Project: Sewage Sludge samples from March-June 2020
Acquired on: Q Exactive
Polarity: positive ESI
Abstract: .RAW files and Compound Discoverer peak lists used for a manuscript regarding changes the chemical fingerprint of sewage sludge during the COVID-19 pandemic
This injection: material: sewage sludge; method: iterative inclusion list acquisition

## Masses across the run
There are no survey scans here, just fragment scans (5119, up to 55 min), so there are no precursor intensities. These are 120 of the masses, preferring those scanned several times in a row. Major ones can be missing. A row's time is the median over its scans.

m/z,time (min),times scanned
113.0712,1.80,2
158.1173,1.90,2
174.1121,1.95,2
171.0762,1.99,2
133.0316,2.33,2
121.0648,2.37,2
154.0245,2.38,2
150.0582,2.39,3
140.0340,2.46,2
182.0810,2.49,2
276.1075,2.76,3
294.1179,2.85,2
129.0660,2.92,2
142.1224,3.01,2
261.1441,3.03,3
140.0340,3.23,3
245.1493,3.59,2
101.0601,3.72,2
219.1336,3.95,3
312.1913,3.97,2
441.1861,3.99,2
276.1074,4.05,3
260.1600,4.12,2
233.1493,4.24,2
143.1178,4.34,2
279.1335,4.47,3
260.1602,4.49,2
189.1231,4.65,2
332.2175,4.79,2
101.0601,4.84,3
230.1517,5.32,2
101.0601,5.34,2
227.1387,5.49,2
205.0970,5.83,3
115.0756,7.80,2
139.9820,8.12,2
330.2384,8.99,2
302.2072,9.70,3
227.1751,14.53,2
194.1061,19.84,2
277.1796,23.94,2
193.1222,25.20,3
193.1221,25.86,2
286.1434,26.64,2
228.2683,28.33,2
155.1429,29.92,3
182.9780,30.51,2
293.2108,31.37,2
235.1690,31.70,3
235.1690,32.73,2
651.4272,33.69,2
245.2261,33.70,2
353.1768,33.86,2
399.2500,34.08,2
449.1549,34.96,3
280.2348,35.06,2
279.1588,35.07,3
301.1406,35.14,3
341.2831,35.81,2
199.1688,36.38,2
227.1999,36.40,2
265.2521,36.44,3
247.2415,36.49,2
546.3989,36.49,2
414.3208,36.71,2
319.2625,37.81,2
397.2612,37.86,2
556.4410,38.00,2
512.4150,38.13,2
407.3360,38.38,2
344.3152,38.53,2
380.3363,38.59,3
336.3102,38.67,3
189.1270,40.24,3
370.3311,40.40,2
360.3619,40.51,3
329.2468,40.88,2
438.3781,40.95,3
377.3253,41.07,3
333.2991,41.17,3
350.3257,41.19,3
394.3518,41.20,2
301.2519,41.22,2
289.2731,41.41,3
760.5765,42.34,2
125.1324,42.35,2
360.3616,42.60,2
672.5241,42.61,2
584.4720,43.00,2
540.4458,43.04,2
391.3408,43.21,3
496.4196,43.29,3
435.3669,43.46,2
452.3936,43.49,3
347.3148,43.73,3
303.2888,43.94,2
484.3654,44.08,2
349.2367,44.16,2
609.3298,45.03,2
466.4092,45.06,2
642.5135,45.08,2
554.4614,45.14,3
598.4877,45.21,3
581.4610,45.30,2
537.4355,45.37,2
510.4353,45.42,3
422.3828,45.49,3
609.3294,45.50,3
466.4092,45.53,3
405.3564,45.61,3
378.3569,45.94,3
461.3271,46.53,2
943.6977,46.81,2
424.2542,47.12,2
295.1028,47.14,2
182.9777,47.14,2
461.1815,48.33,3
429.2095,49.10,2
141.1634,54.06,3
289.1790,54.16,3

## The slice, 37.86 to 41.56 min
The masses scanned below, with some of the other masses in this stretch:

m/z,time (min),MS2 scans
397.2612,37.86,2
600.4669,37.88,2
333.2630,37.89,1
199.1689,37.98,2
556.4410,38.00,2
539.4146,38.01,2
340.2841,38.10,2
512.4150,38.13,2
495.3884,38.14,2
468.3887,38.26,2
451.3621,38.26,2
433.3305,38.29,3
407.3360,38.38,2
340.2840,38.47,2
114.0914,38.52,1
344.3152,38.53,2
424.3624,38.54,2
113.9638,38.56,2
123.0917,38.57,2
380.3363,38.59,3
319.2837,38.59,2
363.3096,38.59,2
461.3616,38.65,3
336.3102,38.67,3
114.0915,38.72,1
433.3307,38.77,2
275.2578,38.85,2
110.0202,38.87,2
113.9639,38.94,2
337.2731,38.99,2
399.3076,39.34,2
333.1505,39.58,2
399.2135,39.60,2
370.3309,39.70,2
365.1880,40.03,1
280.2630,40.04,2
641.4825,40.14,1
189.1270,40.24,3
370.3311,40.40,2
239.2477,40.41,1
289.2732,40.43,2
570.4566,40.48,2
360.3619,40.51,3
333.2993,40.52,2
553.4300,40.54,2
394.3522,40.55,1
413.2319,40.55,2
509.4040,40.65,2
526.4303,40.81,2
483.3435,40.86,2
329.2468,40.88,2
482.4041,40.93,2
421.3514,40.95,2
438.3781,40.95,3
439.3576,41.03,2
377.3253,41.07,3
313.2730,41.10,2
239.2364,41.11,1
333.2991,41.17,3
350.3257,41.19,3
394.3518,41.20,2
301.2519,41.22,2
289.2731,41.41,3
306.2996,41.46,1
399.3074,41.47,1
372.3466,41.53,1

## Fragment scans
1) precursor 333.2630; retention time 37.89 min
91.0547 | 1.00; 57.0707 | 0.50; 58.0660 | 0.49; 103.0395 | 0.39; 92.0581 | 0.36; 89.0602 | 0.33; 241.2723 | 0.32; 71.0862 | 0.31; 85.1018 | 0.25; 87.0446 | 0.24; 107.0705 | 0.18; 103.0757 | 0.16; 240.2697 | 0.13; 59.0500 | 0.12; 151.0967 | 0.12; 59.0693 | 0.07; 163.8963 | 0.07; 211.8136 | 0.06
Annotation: Small ions: 151.0967 C6H15O4+, 107.0705 C4H11O3+, 103.0757 C5H11O2+, 103.0395 C4H7O3+, 91.0547 C7H7+, 89.0602 C4H9O2+, 87.0446 C4H7O2+, 85.1018 C6H13+, 71.0862 C5H11+. No confident formula. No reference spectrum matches.

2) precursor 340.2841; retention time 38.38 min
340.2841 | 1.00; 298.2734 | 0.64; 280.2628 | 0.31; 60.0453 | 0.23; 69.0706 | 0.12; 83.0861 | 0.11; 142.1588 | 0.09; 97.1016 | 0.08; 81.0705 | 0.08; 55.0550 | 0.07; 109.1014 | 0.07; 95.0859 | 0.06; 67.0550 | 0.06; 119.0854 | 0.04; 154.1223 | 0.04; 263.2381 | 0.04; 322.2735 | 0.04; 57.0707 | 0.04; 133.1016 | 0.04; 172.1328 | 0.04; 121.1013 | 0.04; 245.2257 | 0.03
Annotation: Ion C20H38NO3+, likely [M+H]+ of C20H37NO3; structure open.

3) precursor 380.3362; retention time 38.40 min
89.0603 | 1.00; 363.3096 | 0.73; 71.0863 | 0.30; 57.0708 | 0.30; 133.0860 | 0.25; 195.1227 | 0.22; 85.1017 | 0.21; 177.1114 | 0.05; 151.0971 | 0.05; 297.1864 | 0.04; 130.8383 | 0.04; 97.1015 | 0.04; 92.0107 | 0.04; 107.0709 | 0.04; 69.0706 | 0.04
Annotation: Likely 3,6,9,12-Tetraoxatetracosan-1-ol, CCCCCCCCCCCCOCCOCCOCCOCCO or a close isomer (C20H42O5, [M+NH4]+). (p = 0.77). Likely class: Organooxygen compounds.
Peak assignments:
57.0708 = C4H9+
71.0863 = C5H11+
85.1017 = C6H13+
97.1015 = C7H13+
151.0971 = C6H15O4+
195.1227 = C8H19O5+

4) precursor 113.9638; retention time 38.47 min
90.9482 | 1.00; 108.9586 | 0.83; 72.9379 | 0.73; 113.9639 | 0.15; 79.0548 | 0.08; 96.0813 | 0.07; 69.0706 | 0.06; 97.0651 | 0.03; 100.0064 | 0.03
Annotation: Reads as iron adduct ion (FeC2H4NO+). (p = 0.97)

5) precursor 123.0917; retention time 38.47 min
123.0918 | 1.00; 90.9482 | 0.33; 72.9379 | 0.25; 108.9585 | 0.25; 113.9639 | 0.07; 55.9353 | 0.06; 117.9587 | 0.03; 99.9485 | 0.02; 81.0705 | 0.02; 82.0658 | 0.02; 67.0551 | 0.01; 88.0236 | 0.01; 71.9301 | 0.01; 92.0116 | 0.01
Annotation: Reads as inorganic or metal-containing ion. This scan alone may not settle the call. (p = 0.78)

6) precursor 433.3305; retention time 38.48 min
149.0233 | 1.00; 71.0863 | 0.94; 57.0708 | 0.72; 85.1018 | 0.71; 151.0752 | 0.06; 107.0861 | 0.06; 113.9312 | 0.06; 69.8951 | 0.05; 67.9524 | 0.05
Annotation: Ion C27H45O4+, likely [M+H]+ of C27H44O4; structure open. (p = 0.92).
Ranked candidates for C27H44O4 [M+H]+:
CC(C)CCCCCCCOC(=O)c1ccccc1C(=O)OCCCCCCC(C)C, p=0.14
2-O-decyl 1-O-nonyl benzene-1,2-dicarboxylate, CCCCCCCCCCOC(=O)c1ccccc1C(=O)OCCCCCCCCC, p=0.09
other, p=0.77
Peak assignments:
57.0708 = C4H9+
71.0863 = C5H11+
85.1018 = C6H13+
107.0861 = C8H11+
149.0233 = C8H5O3+
151.0752 = C9H11O2+

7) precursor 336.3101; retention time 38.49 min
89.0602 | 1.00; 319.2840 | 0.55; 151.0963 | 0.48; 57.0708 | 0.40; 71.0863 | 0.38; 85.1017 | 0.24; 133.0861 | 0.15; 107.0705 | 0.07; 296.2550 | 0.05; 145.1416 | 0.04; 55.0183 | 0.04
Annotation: Likely Triethylene Glycol Monododecyl Ether, CCCCCCCCCCCCOCCOCCOCCO or a close isomer (C18H38O4, [M+NH4]+). (p = 0.78). Likely class: Organooxygen compounds.
Peak assignments:
57.0708 = C4H9+
71.0863 = C5H11+
85.1017 = C6H13+
107.0705 = C4H11O3+
151.0963 = C6H15O4+

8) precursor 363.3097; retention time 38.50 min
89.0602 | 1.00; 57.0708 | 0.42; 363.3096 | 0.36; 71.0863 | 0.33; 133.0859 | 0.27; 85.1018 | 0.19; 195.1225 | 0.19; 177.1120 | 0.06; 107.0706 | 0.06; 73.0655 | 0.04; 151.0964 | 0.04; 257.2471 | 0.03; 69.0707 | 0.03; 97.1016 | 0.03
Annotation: Elutes with scan 3, and together they fit one molecule, C20H42O5, as [M+NH4]+ there and [M+H]+ here. Level 2: 3,6,9,12-Tetraoxatetracosan-1-ol | C20H42O5 | [M+H]+ | CCCCCCCCCCCCOCCOCCOCCOCCO Chain, branch and double-bond positions are not determined.
Peak assignments:
57.0708 = C4H9+
69.0707 = C5H9+
71.0863 = C5H11+
73.0655 = C4H9O+
85.1018 = C6H13+
97.1016 = C7H13+
107.0706 = C4H11O3+
151.0964 = C6H15O4+
195.1225 = C8H19O5+
363.3096 = C20H43O5+ (precursor)

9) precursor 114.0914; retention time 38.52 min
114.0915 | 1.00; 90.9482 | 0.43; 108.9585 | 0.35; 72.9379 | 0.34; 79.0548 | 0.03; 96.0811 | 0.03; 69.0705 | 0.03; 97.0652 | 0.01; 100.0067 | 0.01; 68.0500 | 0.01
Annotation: Tentative composition C6H12NO+. Some main peaks are unassigned, so the spectrum may be mixed.

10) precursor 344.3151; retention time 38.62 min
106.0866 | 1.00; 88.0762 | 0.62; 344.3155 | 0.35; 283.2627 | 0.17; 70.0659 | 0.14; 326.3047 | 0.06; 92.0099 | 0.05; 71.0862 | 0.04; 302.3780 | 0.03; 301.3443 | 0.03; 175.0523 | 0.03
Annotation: Likely N,N-bis(2-hydroxyethyl)hexadecanamide, CCCCCCCCCCCCCCCC(=O)N(CCO)CCO or a close isomer (C20H41NO3, [M+H]+). (p = 0.77). Likely class: Fatty Acyls.
Peak assignments:
70.0659 = C4H8N+
88.0762 = C4H10NO+
106.0866 = C4H12NO2+
344.3155 = C20H42NO3+ (precursor)

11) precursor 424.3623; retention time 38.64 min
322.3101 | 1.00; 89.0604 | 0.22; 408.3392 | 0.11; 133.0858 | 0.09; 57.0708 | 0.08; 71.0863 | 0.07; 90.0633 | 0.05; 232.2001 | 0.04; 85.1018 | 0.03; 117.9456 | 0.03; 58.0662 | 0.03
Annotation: Tentative composition C22H50NO6+.

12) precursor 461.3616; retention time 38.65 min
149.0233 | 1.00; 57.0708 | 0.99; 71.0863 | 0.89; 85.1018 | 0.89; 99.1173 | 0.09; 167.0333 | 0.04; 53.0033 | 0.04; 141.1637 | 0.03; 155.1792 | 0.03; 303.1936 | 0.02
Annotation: [M+H]+ of C29H48O4; a weak lead is CC(C)CCCCCCCCOC(=O)c1ccccc1C(=O)OCCCCCCCC(C)C or something close to it. (p = 0.51). Likely class: Benzene and substituted derivatives.
Ranked candidates for C29H48O4 [M+H]+:
CC(C)CCCCCCCCOC(=O)c1ccccc1C(=O)OCCCCCCCC(C)C, p=0.16
1-O-decyl 2-O-undecyl benzene-1,2-dicarboxylate, CCCCCCCCCCCOC(=O)c1ccccc1C(=O)OCCCCCCCCCC, p=0.08
CC(C)CCCCCCCCCCOC(=O)c1ccccc1C(=O)OCCCCCC(C)C, p=0.05
1-O-decyl 2-O-(9-methyldecyl) benzene-1,2-dicarboxylate, CCCCCCCCCCOC(=O)c1ccccc1C(=O)OCCCCCCCCC(C)C, p=0.04
2-O-(8-methylnonyl) 1-O-undecyl benzene-1,2-dicarboxylate, CCCCCCCCCCCOC(=O)c1ccccc1C(=O)OCCCCCCCC(C)C, p=0.03
other, p=0.64
Peak assignments:
57.0708 = C4H9+
71.0863 = C5H11+
85.1018 = C6H13+
99.1173 = C7H15+
149.0233 = C8H5O3+

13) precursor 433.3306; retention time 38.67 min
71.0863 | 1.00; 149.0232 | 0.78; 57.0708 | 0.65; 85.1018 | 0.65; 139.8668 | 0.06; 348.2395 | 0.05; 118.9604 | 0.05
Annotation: Ion C27H45O4+, likely [M+H]+ of C27H44O4; structure open. (p = 0.92). Likely class: Benzene and substituted derivatives.
Ranked candidates for C27H44O4 [M+H]+:
CC(C)CCCCCCCOC(=O)c1ccccc1C(=O)OCCCCCCC(C)C, p=0.14
2-O-decyl 1-O-nonyl benzene-1,2-dicarboxylate, CCCCCCCCCCOC(=O)c1ccccc1C(=O)OCCCCCCCCC, p=0.09
other, p=0.77
Peak assignments:
57.0708 = C4H9+
71.0863 = C5H11+
85.1018 = C6H13+
149.0232 = C8H5O3+

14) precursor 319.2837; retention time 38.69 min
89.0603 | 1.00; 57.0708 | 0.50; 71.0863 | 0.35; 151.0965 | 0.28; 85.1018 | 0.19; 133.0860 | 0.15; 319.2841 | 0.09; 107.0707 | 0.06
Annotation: Elutes with scan 7, and the two masses fit one molecule, C18H38O4, as [M+NH4]+ there and [M+H]+ here. Putatively Triethylene Glycol Monododecyl Ether (C18H38O4, [M+H]+): C(COCCO)OCCOCCCCCCCCCCCC The spectrum does not place double bonds or branches.
Peak assignments:
57.0708 = C4H9+
71.0863 = C5H11+
85.1018 = C6H13+
107.0707 = C4H11O3+
151.0965 = C6H15O4+
319.2841 = C18H39O4+ (precursor)

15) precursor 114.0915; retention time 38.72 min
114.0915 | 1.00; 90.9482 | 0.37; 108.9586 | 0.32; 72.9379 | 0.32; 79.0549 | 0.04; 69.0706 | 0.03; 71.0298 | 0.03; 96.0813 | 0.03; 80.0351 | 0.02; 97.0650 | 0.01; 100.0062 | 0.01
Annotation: Tentative composition C6H12NO+. Some main peaks are unassigned, so the spectrum may be mixed.

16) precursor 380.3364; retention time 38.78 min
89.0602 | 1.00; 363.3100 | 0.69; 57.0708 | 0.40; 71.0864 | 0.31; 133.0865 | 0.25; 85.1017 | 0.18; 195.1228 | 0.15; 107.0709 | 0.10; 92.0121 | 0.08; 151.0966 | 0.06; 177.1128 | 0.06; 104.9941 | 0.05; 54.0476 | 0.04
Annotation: Likely 3,6,9,12-Tetraoxatetracosan-1-ol, CCCCCCCCCCCCOCCOCCOCCOCCO or a close isomer (C20H42O5, [M+NH4]+). (p = 0.77). Likely class: Organooxygen compounds.
Peak assignments:
57.0708 = C4H9+
71.0864 = C5H11+
85.1017 = C6H13+
107.0709 = C4H11O3+
151.0966 = C6H15O4+
195.1228 = C8H19O5+

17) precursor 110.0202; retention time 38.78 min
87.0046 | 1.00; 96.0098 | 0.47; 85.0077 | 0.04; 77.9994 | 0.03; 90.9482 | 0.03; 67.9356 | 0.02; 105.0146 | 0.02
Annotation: Reads as inorganic or metal-containing ion. (p = 0.92)

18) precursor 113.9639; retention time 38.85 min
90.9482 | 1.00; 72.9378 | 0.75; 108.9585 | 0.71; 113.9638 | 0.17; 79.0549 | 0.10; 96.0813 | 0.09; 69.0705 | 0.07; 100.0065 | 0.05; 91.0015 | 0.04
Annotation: Reads as iron adduct ion (FeC2H4NO+). (p = 0.97)

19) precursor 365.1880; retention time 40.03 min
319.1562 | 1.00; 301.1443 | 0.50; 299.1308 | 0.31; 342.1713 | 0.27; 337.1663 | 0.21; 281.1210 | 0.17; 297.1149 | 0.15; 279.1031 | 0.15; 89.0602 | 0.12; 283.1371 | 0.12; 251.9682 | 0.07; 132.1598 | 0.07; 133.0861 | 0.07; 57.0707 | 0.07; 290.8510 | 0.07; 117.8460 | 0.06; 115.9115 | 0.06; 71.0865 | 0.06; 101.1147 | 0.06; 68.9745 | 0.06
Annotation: Small ions: 133.0861 C6H13O3+, 89.0602 C4H9O2+. No confident formula. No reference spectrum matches.

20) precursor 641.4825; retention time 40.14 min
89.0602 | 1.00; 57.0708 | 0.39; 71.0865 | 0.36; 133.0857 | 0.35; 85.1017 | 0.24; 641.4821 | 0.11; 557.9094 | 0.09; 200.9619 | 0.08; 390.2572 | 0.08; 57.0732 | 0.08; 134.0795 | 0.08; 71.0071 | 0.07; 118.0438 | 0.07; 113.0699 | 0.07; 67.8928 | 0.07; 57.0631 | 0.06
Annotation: Ion C33H69O11+, likely [M+H]+ of C33H68O11; structure open. (p = 0.74). Likely class: Organooxygen compounds.
Ranked candidates for C33H68O11 [M+H]+:
C13-Alcohol-10-ethoxylate, CCCCCCCCCCCCCOCCOCCOCCOCCOCCOCCOCCOCCOCCOCCO, p=0.48
other, p=0.52
Peak assignments:
57.0708 = C4H9+
71.0865 = C5H11+
85.1017 = C6H13+
89.0602 = C4H9O2+
133.0857 = C6H13O3+
641.4821 = C33H69O11+ (precursor)

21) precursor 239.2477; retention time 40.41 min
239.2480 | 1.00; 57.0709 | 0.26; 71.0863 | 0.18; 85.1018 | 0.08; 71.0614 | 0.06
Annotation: Composition C15H31N2+; not identified further. This scan alone may not settle the call. (p = 0.97).
Peak assignments:
57.0709 = C4H9+
71.0614 = C3H7N2+
71.0863 = C5H11+
85.1018 = C6H13+
239.2480 = C15H31N2+ (precursor)

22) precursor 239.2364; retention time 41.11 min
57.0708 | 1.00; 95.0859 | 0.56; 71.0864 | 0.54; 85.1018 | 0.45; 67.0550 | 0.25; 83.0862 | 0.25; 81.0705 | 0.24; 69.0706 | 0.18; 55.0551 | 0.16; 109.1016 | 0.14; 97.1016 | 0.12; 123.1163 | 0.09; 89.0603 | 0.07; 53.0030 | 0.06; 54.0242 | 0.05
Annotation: Composition C16H31O+; not identified further. (p = 1.00). Likely class: Fatty Acyls.
Peak assignments:
55.0551 = C4H7+
57.0708 = C4H9+
67.0550 = C5H7+
69.0706 = C5H9+
71.0864 = C5H11+
81.0705 = C6H9+
83.0862 = C6H11+
85.1018 = C6H13+
95.0859 = C7H11+
97.1016 = C7H13+
109.1016 = C8H13+
123.1163 = C9H15+

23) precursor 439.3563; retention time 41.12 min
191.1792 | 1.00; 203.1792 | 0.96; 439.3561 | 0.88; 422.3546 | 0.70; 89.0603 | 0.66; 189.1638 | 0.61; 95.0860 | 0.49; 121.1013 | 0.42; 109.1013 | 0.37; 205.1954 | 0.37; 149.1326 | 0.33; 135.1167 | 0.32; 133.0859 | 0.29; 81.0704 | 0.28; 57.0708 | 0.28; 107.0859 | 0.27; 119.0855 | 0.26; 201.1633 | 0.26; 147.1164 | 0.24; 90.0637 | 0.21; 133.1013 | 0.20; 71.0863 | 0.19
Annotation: Composition C30H47O2+; not identified further. (p = 1.00). Likely class: Prenol lipids.
Peak assignments:
57.0708 = C4H9+
71.0863 = C5H11+
81.0704 = C6H9+
95.0860 = C7H11+
107.0859 = C8H11+
109.1013 = C8H13+
119.0855 = C9H11+
121.1013 = C9H13+
133.1013 = C10H13+
135.1167 = C10H15+
147.1164 = C11H15+
149.1326 = C11H17+
189.1638 = C14H21+
191.1792 = C14H23+
203.1792 = C15H23+
205.1954 = C15H25+
422.3546 = C30H46O+•
439.3561 = C30H47O2+ (precursor)

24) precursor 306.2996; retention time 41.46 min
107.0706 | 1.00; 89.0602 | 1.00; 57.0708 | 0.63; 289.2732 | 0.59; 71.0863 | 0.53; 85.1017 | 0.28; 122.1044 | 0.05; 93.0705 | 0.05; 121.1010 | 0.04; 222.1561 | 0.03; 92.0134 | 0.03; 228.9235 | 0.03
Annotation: Ion C17H40NO3+, likely [M+NH4]+ of C17H36O3; structure open. (p = 0.96). Likely class: Organooxygen compounds.
Ranked candidates for C17H36O3 [M+NH4]+:
2-(2-tridecoxyethoxy)ethanol, CCCCCCCCCCCCCOCCOCCO, p=0.16
other, p=0.84
Peak assignments:
57.0708 = C4H9+
71.0863 = C5H11+
85.1017 = C6H13+
93.0705 = C7H9+
107.0706 = C4H11O3+
121.1010 = C9H13+

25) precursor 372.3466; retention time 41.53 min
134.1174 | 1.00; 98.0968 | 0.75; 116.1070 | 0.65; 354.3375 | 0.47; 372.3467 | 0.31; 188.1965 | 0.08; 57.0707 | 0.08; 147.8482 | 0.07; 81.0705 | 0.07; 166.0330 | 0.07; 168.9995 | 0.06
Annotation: Ion C22H46NO3+, likely [M+H]+ of C22H45NO3; structure open. (p = 0.98). Likely class: Fatty Acyls.
Ranked candidates for C22H45NO3 [M+H]+:
N,N-bis(2-hydroxypropyl)hexadecanamide, CCCCCCCCCCCCCCCC(=O)N(CC(C)O)CC(C)O, p=0.47
other, p=0.53
Peak assignments:
57.0707 = C4H9+
81.0705 = C6H9+
98.0968 = C6H12N+
116.1070 = C6H14NO+
134.1174 = C6H16NO2+
354.3375 = C22H44NO2+
372.3467 = C22H46NO3+ (precursor)

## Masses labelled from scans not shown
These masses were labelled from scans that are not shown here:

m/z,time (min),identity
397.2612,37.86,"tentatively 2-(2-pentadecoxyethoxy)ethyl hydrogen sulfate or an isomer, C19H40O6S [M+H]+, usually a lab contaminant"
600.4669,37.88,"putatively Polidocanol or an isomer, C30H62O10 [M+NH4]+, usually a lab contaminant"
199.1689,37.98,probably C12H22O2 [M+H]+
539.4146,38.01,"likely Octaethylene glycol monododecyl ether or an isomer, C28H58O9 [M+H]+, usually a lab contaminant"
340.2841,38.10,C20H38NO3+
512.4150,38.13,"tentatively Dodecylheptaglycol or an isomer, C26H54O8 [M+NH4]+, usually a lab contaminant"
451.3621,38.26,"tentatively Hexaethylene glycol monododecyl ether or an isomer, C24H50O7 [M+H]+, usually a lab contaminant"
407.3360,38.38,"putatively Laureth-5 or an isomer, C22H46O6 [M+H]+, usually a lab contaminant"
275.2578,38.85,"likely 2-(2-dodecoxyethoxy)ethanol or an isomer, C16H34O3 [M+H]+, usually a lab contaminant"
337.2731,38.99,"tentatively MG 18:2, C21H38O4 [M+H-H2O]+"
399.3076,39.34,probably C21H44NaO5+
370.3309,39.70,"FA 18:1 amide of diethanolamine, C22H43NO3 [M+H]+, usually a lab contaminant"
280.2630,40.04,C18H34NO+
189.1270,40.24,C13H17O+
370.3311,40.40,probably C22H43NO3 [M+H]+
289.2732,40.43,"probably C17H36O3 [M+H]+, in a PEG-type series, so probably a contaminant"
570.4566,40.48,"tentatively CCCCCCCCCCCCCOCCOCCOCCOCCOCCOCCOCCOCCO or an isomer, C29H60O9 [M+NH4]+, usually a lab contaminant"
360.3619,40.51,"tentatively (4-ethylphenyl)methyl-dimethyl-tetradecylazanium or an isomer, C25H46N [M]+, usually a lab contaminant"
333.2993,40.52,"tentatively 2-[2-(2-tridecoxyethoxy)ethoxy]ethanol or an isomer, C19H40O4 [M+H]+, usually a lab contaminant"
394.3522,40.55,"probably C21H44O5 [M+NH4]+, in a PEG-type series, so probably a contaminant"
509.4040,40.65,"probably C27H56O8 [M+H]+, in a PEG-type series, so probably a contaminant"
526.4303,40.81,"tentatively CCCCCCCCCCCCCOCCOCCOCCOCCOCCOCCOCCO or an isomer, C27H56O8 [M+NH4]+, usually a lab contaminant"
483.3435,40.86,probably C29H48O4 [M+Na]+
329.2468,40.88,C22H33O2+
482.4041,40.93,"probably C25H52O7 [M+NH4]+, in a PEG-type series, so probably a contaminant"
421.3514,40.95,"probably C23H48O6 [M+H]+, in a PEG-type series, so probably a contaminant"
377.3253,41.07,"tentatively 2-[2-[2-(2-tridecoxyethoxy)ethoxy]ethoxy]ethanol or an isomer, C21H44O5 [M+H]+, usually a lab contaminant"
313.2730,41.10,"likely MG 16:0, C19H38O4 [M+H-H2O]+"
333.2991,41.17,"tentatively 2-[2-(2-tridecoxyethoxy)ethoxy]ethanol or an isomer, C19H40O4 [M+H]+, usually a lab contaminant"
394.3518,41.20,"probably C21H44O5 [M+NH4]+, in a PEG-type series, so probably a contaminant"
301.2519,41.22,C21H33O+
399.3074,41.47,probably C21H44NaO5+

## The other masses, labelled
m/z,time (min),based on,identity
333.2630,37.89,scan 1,unassigned
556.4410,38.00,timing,"probably [M+NH4]+ of the molecule that gives 539.4146 (likely Octaethylene glycol monododecyl ether or an isomer), usually a lab contaminant"
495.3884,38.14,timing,"probably [M+H]+ of the molecule that gives 512.4150 (tentatively Dodecylheptaglycol or an isomer), usually a lab contaminant"
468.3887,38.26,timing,"probably [M+NH4]+ of the molecule that gives 451.3621 (tentatively Hexaethylene glycol monododecyl ether or an isomer), usually a lab contaminant"
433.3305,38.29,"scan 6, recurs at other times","probably C27H44O4 [M+H]+ (perhaps background, or a peak's tail)"
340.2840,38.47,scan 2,probably C20H37NO3 [M+H]+
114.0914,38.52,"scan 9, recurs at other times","tentatively C6H12NO+ (the spectrum may be mixed) (perhaps background, or a peak's tail)"
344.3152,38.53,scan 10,"likely N,N-bis(2-hydroxyethyl)hexadecanamide or an isomer, C20H41NO3 [M+H]+, usually a lab contaminant"
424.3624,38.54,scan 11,"tentatively C22H50NO6+, in a PEG-type series, so probably a contaminant"
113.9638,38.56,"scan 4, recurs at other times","probably an iron adduct ion (perhaps background, or a peak's tail)"
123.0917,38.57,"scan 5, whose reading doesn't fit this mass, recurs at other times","unassigned (perhaps background, or a peak's tail)"
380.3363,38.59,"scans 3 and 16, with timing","probably [M+NH4]+ of the molecule that gives 363.3096 (putatively 3,6,9,12-Tetraoxatetracosan-1-ol or an isomer), usually a lab contaminant"
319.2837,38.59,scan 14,"putatively Triethylene Glycol Monododecyl Ether or an isomer, C18H38O4 [M+H]+, usually a lab contaminant"
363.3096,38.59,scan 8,"putatively 3,6,9,12-Tetraoxatetracosan-1-ol or an isomer, C20H42O5 [M+H]+, usually a lab contaminant"
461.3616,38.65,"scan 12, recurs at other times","tentatively CC(C)CCCCCCCCOC(=O)c1ccccc1C(=O)OCCCCCCCC(C)C or an isomer, C29H48O4 [M+H]+, usually a lab contaminant (perhaps background, or a peak's tail)"
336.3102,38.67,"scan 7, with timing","probably [M+NH4]+ of the molecule that gives 319.2837 (putatively Triethylene Glycol Monododecyl Ether or an isomer), usually a lab contaminant"
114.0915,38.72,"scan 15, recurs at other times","tentatively C6H12NO+ (the spectrum may be mixed) (perhaps background, or a peak's tail)"
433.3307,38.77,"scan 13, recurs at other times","probably C27H44O4 [M+H]+ (perhaps background, or a peak's tail)"
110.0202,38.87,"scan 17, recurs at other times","probably an inorganic or metal-containing ion (perhaps background, or a peak's tail)"
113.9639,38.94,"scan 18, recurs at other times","probably an iron adduct ion (perhaps background, or a peak's tail)"
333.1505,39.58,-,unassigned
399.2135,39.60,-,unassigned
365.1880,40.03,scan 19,unassigned
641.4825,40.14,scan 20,"probably C33H68O11 [M+H]+, in a PEG-type series, so probably a contaminant"
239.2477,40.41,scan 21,probably C15H31N2+
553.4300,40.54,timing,"probably [M+H]+ of the molecule that gives 570.4566 (tentatively CCCCCCCCCCCCCOCCOCCOCCOCCOCCOCCOCCOCCO or an isomer), usually a lab contaminant"
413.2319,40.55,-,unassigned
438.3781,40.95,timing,"probably [M+NH4]+ of the molecule that gives 421.3514 (C23H48O6), in a PEG-type series, so probably a contaminant"
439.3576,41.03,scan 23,C30H47O2+
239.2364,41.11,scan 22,C16H31O+
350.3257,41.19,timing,"probably [M+NH4]+ of the molecule that gives 333.2991 (tentatively 2-[2-(2-tridecoxyethoxy)ethoxy]ethanol or an isomer), usually a lab contaminant"
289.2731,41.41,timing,"probably [M+H]+ of the molecule that gives 306.2996 (C17H36O3), in a PEG-type series, so probably a contaminant"
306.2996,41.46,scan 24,"probably C17H36O3 [M+NH4]+, in a PEG-type series, so probably a contaminant"
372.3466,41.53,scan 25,probably C22H45NO3 [M+H]+

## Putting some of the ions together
- At 38.01 min, 2 masses probably come from one molecule, likely Octaethylene glycol monododecyl ether or an isomer (C28H58O9), usually a lab contaminant: 539.4146 [M+H]+ and 556.4410 [M+NH4]+.
- At 38.13 min, 2 masses probably come from one molecule, tentatively Dodecylheptaglycol or an isomer (C26H54O8), usually a lab contaminant: 512.4150 [M+NH4]+ and 495.3884 [M+H]+.
- At 38.26 min, 2 masses probably come from one molecule, tentatively Hexaethylene glycol monododecyl ether or an isomer (C24H50O7), usually a lab contaminant: 451.3621 [M+H]+ and 468.3887 [M+NH4]+.
- At 38.59 min, 2 masses probably come from one molecule, putatively Triethylene Glycol Monododecyl Ether or an isomer (C18H38O4), usually a lab contaminant: 319.2837 [M+H]+ and 336.3102 [M+NH4]+.
- At 38.59 min, 2 masses probably come from one molecule, putatively 3,6,9,12-Tetraoxatetracosan-1-ol or an isomer (C20H42O5), usually a lab contaminant: 363.3096 [M+H]+ and 380.3363 [M+NH4]+.
- At 40.48 min, 2 masses probably come from one molecule, tentatively CCCCCCCCCCCCCOCCOCCOCCOCCOCCOCCOCCOCCO or an isomer (C29H60O9), usually a lab contaminant: 570.4566 [M+NH4]+ and 553.4300 [M+H]+.
- At 40.95 min, 2 masses probably come from one molecule, C23H48O6, in a PEG-type series, so probably a contaminant: 421.3514 [M+H]+ and 438.3781 [M+NH4]+.
- At 41.17 min, 2 masses probably come from one molecule, tentatively 2-[2-(2-tridecoxyethoxy)ethoxy]ethanol or an isomer (C19H40O4), usually a lab contaminant: 333.2991 [M+H]+ and 350.3257 [M+NH4]+.
- At 41.46 min, 2 masses probably come from one molecule, C17H36O3, in a PEG-type series, so probably a contaminant: 306.2996 [M+NH4]+ and 289.2731 [M+H]+.